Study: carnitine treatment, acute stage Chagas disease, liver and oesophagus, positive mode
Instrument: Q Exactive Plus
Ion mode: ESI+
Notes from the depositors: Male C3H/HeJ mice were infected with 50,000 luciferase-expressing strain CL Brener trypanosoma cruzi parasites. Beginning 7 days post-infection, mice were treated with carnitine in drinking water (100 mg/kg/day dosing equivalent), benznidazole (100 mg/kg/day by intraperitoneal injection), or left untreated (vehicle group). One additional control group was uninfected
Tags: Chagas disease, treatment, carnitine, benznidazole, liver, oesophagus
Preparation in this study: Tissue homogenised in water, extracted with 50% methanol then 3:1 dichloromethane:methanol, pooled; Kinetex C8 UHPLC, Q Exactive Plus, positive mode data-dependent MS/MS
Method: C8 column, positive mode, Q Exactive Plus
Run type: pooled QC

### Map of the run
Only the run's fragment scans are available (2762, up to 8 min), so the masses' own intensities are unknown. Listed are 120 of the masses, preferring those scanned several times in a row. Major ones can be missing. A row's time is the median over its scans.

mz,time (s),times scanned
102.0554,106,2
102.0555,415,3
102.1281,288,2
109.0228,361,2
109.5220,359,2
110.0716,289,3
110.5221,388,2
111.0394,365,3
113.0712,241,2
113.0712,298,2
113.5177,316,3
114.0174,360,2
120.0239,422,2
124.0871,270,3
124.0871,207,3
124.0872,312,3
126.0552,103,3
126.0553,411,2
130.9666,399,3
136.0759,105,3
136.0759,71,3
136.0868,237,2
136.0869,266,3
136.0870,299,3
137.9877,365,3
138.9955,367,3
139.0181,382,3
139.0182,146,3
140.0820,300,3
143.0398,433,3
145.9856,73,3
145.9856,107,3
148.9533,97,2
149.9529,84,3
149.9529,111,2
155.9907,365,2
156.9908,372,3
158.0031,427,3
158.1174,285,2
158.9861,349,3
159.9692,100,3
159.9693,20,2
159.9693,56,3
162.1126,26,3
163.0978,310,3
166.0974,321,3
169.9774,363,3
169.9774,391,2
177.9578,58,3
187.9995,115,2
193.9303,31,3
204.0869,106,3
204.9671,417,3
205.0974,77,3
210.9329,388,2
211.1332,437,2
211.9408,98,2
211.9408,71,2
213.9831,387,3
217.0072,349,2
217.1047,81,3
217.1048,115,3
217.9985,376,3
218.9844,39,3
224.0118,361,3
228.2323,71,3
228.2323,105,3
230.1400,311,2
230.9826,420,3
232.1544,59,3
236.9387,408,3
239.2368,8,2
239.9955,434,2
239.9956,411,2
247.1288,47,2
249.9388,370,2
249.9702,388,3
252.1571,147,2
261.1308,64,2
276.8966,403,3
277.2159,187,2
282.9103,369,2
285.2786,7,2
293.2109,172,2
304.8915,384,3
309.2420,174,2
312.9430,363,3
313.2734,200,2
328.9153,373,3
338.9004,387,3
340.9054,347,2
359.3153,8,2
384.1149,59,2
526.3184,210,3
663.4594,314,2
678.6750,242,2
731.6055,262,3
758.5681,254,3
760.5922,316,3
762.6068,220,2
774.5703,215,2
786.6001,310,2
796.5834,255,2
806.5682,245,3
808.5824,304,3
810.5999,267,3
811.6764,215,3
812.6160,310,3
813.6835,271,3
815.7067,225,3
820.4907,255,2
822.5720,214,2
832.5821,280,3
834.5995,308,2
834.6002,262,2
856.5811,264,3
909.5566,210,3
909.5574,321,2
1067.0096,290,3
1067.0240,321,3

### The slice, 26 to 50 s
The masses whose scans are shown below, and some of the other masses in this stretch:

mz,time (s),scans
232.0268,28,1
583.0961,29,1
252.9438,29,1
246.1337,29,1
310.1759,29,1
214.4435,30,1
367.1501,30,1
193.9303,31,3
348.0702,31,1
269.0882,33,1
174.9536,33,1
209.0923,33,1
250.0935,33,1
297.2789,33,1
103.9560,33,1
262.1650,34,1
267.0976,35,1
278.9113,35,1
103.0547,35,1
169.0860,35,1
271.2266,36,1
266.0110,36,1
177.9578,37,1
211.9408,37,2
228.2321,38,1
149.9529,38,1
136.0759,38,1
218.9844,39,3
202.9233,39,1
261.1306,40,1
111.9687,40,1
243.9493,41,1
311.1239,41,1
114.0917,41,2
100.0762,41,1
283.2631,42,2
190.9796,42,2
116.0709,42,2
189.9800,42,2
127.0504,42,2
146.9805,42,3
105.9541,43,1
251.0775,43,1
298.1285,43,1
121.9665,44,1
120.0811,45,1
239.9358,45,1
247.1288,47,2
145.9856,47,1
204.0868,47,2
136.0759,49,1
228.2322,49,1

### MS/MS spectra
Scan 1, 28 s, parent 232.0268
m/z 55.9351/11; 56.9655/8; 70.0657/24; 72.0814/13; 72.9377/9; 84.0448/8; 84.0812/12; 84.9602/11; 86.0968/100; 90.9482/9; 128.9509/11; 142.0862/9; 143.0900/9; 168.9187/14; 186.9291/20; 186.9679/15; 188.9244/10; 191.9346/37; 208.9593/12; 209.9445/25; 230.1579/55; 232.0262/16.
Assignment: Low-mass fragments fit 84.0448 C4H6NO+, 70.0657 C4H8N+. Possible markers: 70.0657 (proline immonium).

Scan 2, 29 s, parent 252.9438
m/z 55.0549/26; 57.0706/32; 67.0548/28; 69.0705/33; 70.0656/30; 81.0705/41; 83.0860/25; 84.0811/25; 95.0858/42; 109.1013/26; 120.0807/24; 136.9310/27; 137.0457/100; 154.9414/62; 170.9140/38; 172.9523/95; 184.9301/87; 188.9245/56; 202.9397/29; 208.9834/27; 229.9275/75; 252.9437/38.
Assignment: Unknown.

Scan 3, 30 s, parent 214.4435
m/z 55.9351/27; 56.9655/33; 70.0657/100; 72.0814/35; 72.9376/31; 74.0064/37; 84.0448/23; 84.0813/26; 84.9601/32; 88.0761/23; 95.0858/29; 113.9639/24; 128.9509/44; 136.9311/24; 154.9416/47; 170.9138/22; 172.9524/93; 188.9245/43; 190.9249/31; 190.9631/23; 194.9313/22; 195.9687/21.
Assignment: No annotation.

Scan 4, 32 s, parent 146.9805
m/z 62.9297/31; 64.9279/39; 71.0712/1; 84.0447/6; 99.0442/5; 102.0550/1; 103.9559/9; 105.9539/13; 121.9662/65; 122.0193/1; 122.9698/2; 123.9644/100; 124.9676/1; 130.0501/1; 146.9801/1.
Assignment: Reads as inorganic or metal-containing ion.

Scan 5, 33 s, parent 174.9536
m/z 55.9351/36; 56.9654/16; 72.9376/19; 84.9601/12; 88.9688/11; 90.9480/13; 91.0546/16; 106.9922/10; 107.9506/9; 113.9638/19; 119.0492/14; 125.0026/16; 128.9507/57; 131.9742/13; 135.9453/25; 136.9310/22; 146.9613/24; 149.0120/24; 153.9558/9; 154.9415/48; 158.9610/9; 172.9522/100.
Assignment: Not annotated.

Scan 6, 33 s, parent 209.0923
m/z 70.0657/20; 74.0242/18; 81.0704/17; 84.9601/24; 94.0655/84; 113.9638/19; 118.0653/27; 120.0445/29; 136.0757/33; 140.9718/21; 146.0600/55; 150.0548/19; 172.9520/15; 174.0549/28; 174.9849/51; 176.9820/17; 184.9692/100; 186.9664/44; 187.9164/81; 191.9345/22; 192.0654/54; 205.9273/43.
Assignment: Best ion formula, uncertain: C10H13N2O3+. Much of the strong signal is not assigned to this ion.

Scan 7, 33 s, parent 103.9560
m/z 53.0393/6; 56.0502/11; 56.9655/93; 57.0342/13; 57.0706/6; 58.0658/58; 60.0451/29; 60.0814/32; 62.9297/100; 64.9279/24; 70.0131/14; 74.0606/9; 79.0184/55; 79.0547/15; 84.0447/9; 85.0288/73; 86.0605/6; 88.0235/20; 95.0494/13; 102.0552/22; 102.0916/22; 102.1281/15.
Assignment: Not annotated.

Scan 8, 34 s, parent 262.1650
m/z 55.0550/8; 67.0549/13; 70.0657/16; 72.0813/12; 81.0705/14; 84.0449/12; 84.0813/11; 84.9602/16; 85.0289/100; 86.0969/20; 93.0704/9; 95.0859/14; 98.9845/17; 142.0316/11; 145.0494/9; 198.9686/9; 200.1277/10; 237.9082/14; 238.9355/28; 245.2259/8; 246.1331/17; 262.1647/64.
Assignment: Level 3: CAR 5:0;O | C12H23NO5 | [M+H]+. Only the carbons, unsaturation and extra oxygens of the chain are known.
Fragment ions: 262.1647 = precursor; 246.1331 = C11H20NO5+ loss of CH4; 200.1277 = C10H18NO3+ loss of C2H6O2; 145.0494 = C6H9O4+; 95.0859 = C7H11+; 93.0704 = C7H9+; 86.0969 = C5H12N+; 85.0289 = C4H5O2+; 84.0813 = C5H10N+; 84.0449 = C4H6NO+; 81.0705 = C6H9+; 72.0813 = C4H10N+; 70.0657 = C4H8N+; 67.0549 = C5H7+; 55.0550 = C4H7+

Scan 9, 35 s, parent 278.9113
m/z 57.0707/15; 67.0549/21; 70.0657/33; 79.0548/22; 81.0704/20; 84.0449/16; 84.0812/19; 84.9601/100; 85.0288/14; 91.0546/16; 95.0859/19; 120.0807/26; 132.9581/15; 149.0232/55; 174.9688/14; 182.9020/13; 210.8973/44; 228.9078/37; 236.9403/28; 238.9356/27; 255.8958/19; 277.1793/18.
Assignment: Low-mass fragments fit 70.0657 C4H8N+, 67.0549 C5H7+, 57.0707 C4H9+. Possible markers: 70.0657 (proline immonium).

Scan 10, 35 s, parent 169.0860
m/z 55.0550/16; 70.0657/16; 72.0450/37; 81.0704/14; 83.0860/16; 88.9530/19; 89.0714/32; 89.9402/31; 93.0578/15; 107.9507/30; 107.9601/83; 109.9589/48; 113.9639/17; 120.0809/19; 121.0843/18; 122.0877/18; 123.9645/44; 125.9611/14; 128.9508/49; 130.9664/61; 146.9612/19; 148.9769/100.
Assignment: Mass differences fit C3H2O3 to 83.0860. Low-mass fragments fit 120.0809 C8H10N+, 89.0714 C3H9N2O+, 83.0860 C6H11+, 81.0704 C6H9+, 55.0550 C4H7+. Possible markers: 120.0809 (phenylalanine immonium).

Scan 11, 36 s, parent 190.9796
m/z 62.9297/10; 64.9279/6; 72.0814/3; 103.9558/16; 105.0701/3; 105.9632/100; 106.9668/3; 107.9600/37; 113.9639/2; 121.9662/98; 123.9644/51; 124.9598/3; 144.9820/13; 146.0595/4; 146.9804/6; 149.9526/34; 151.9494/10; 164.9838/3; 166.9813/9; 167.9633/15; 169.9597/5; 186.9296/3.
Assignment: Reads as inorganic or metal-containing ion.

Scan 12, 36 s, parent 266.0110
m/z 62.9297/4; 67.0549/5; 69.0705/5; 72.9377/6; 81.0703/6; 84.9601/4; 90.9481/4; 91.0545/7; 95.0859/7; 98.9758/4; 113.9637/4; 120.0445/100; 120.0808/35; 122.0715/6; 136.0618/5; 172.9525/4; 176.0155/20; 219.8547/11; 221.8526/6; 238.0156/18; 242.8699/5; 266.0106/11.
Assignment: Mass differences fit CO to 238.0156. Low-mass fragments fit 91.0545 C7H7+.

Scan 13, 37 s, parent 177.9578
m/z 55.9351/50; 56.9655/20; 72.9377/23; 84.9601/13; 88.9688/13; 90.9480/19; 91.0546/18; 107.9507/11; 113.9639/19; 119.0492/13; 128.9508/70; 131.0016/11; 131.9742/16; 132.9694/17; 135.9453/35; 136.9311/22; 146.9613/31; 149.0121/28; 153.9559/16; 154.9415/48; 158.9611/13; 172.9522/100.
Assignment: Unassigned.

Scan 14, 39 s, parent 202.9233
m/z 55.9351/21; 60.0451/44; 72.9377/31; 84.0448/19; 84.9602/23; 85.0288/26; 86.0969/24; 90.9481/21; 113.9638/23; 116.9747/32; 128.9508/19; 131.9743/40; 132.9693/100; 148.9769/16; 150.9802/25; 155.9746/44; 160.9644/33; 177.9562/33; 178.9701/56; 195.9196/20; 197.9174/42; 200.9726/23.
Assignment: Reads as inorganic or metal-containing ion.

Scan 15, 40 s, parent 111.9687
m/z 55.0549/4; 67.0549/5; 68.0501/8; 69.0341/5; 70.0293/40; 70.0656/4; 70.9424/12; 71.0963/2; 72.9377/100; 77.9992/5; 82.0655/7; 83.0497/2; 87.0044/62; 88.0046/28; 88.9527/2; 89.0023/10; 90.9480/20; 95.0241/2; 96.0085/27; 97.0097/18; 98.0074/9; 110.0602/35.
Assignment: Not annotated.

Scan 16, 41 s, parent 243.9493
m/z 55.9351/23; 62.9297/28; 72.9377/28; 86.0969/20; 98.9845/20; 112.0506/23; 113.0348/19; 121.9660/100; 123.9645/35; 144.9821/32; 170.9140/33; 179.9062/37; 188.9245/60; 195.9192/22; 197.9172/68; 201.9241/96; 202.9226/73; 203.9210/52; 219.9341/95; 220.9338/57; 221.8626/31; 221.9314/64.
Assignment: Reads as inorganic or metal-containing ion.

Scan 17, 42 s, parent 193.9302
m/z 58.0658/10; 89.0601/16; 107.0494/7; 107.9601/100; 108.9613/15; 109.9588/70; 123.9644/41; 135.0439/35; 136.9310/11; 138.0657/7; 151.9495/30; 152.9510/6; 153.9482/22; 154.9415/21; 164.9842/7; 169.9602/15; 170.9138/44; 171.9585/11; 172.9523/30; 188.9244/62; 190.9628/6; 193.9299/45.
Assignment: Reads as inorganic or metal-containing ion.

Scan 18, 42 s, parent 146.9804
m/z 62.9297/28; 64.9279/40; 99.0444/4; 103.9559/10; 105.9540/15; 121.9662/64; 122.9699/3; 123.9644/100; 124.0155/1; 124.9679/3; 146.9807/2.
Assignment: Reads as inorganic or metal-containing ion.

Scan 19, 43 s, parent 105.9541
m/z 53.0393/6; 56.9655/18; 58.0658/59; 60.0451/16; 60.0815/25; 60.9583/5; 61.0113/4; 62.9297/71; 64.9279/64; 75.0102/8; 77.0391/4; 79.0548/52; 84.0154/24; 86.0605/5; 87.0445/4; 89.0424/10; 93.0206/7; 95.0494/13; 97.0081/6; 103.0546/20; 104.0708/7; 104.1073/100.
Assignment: No confident match or formula.

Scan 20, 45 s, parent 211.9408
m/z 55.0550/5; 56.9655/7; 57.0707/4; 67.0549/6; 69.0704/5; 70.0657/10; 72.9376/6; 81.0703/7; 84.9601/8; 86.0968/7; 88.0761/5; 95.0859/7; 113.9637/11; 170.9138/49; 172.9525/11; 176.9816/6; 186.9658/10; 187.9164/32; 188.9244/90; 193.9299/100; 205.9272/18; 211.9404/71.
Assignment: Mass differences fit H2O to 193.9299, H3PO4 to 113.9637.

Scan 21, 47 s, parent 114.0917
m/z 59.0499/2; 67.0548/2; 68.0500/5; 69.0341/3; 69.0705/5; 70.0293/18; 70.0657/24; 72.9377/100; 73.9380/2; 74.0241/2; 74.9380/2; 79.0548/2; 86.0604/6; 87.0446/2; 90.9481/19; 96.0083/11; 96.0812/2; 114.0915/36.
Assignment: C6H12NO+; most likely C6H11NO as [M+H]+. No structure assigned.

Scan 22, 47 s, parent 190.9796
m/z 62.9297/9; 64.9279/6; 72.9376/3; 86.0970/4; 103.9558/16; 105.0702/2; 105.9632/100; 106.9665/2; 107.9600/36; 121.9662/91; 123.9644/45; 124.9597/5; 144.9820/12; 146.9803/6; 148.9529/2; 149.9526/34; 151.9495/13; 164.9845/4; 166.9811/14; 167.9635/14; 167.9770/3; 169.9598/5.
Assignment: Reads as inorganic or metal-containing ion.

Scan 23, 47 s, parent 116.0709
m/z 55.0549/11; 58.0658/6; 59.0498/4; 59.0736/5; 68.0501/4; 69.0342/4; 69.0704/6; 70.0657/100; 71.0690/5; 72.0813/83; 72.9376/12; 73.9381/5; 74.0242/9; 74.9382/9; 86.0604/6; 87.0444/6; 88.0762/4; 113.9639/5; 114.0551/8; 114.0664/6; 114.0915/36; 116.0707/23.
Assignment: [M+H]+ of C5H9NO2; best candidate, uncertain: Proline, O=C(O)C1CCCN1.
Structure candidates for C5H9NO2 [M+H]+, most likely first: Proline, O=C(O)C1CCCN1: 0.67; 2-imino-3-methylbutanoic acid, CC(C)C(=N)C(=O)O: 0.04; 2-(prop-1-enylamino)acetic acid, CC=CNCC(=O)O: 0.03; something else: 0.26
Fragment ions: 116.0707 = precursor; 87.0444 = C4H7O2+ loss of CH3N; 86.0604 = C4H8NO+ loss of CH2O; 74.0242 = C2H4NO2+ loss of C3H6; 72.0813 = C4H10N+ loss of CO2; 70.0657 = C4H8N+ loss of CH2O2; 69.0342 = C4H5O+ loss of CH5NO; 59.0498 = C3H7O+ loss of C2H3NO; 58.0658 = C3H8N+ loss of C2H2O2; 55.0549 = C4H7+ loss of CH3NO2

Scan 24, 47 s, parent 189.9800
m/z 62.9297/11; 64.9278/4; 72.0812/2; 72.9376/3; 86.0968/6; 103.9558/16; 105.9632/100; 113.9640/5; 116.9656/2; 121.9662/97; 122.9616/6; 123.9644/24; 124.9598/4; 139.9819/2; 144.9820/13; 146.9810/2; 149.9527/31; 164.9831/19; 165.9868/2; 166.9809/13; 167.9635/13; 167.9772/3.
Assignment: Reads as inorganic or metal-containing ion.

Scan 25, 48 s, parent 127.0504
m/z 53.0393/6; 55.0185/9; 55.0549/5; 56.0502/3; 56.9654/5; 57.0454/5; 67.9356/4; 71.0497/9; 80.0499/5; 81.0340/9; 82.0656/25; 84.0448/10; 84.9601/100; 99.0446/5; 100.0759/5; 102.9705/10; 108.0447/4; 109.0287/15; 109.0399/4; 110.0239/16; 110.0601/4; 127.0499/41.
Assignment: C5H7N2O2+; most likely C5H6N2O2 as [M+H]+. No structure assigned.

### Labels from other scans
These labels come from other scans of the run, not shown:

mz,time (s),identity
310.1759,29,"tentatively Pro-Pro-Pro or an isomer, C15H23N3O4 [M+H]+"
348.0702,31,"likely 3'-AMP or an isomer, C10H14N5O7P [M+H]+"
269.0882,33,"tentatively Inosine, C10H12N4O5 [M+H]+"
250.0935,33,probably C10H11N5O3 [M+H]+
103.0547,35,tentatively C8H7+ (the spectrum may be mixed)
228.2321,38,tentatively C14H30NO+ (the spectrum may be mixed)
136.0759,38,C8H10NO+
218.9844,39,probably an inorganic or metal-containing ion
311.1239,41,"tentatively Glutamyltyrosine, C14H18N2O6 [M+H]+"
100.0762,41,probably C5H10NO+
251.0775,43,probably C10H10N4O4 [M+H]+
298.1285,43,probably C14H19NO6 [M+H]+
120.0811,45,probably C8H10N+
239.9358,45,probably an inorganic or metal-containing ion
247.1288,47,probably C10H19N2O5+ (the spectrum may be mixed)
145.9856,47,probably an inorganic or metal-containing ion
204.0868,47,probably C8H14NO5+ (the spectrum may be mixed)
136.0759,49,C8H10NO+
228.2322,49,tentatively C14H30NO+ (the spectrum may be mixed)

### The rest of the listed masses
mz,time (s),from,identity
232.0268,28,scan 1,unknown
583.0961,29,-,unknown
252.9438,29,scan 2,unknown
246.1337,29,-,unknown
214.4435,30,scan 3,unknown
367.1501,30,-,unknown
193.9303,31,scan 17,probably an inorganic or metal-containing ion
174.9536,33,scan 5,unknown
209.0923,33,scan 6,tentatively C10H13N2O3+ (the spectrum may be mixed)
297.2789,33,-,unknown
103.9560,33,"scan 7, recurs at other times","unknown (perhaps background, or a peak's tail)"
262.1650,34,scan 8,"CAR 5:0;O, C12H23NO5 [M+H]+"
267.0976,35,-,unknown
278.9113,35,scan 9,unknown
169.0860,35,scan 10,unknown
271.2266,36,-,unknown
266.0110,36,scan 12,unknown
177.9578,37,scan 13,unknown
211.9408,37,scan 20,unknown
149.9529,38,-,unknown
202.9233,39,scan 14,probably an inorganic or metal-containing ion
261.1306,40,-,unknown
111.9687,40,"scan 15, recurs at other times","unknown (perhaps background, or a peak's tail)"
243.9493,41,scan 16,probably an inorganic or metal-containing ion
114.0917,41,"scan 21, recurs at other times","probably C6H11NO [M+H]+ (perhaps background, or a peak's tail)"
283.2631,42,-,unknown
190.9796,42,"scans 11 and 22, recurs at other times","probably an inorganic or metal-containing ion (perhaps background, or a peak's tail)"
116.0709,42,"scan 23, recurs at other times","tentatively Proline, C5H9NO2 [M+H]+ (perhaps background, or a peak's tail)"
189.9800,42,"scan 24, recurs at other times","probably an inorganic or metal-containing ion (perhaps background, or a peak's tail)"
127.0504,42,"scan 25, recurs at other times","probably C5H6N2O2 [M+H]+ (perhaps background, or a peak's tail)"
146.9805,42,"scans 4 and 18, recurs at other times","probably an inorganic or metal-containing ion (perhaps background, or a peak's tail)"
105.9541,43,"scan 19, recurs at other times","unknown (perhaps background, or a peak's tail)"
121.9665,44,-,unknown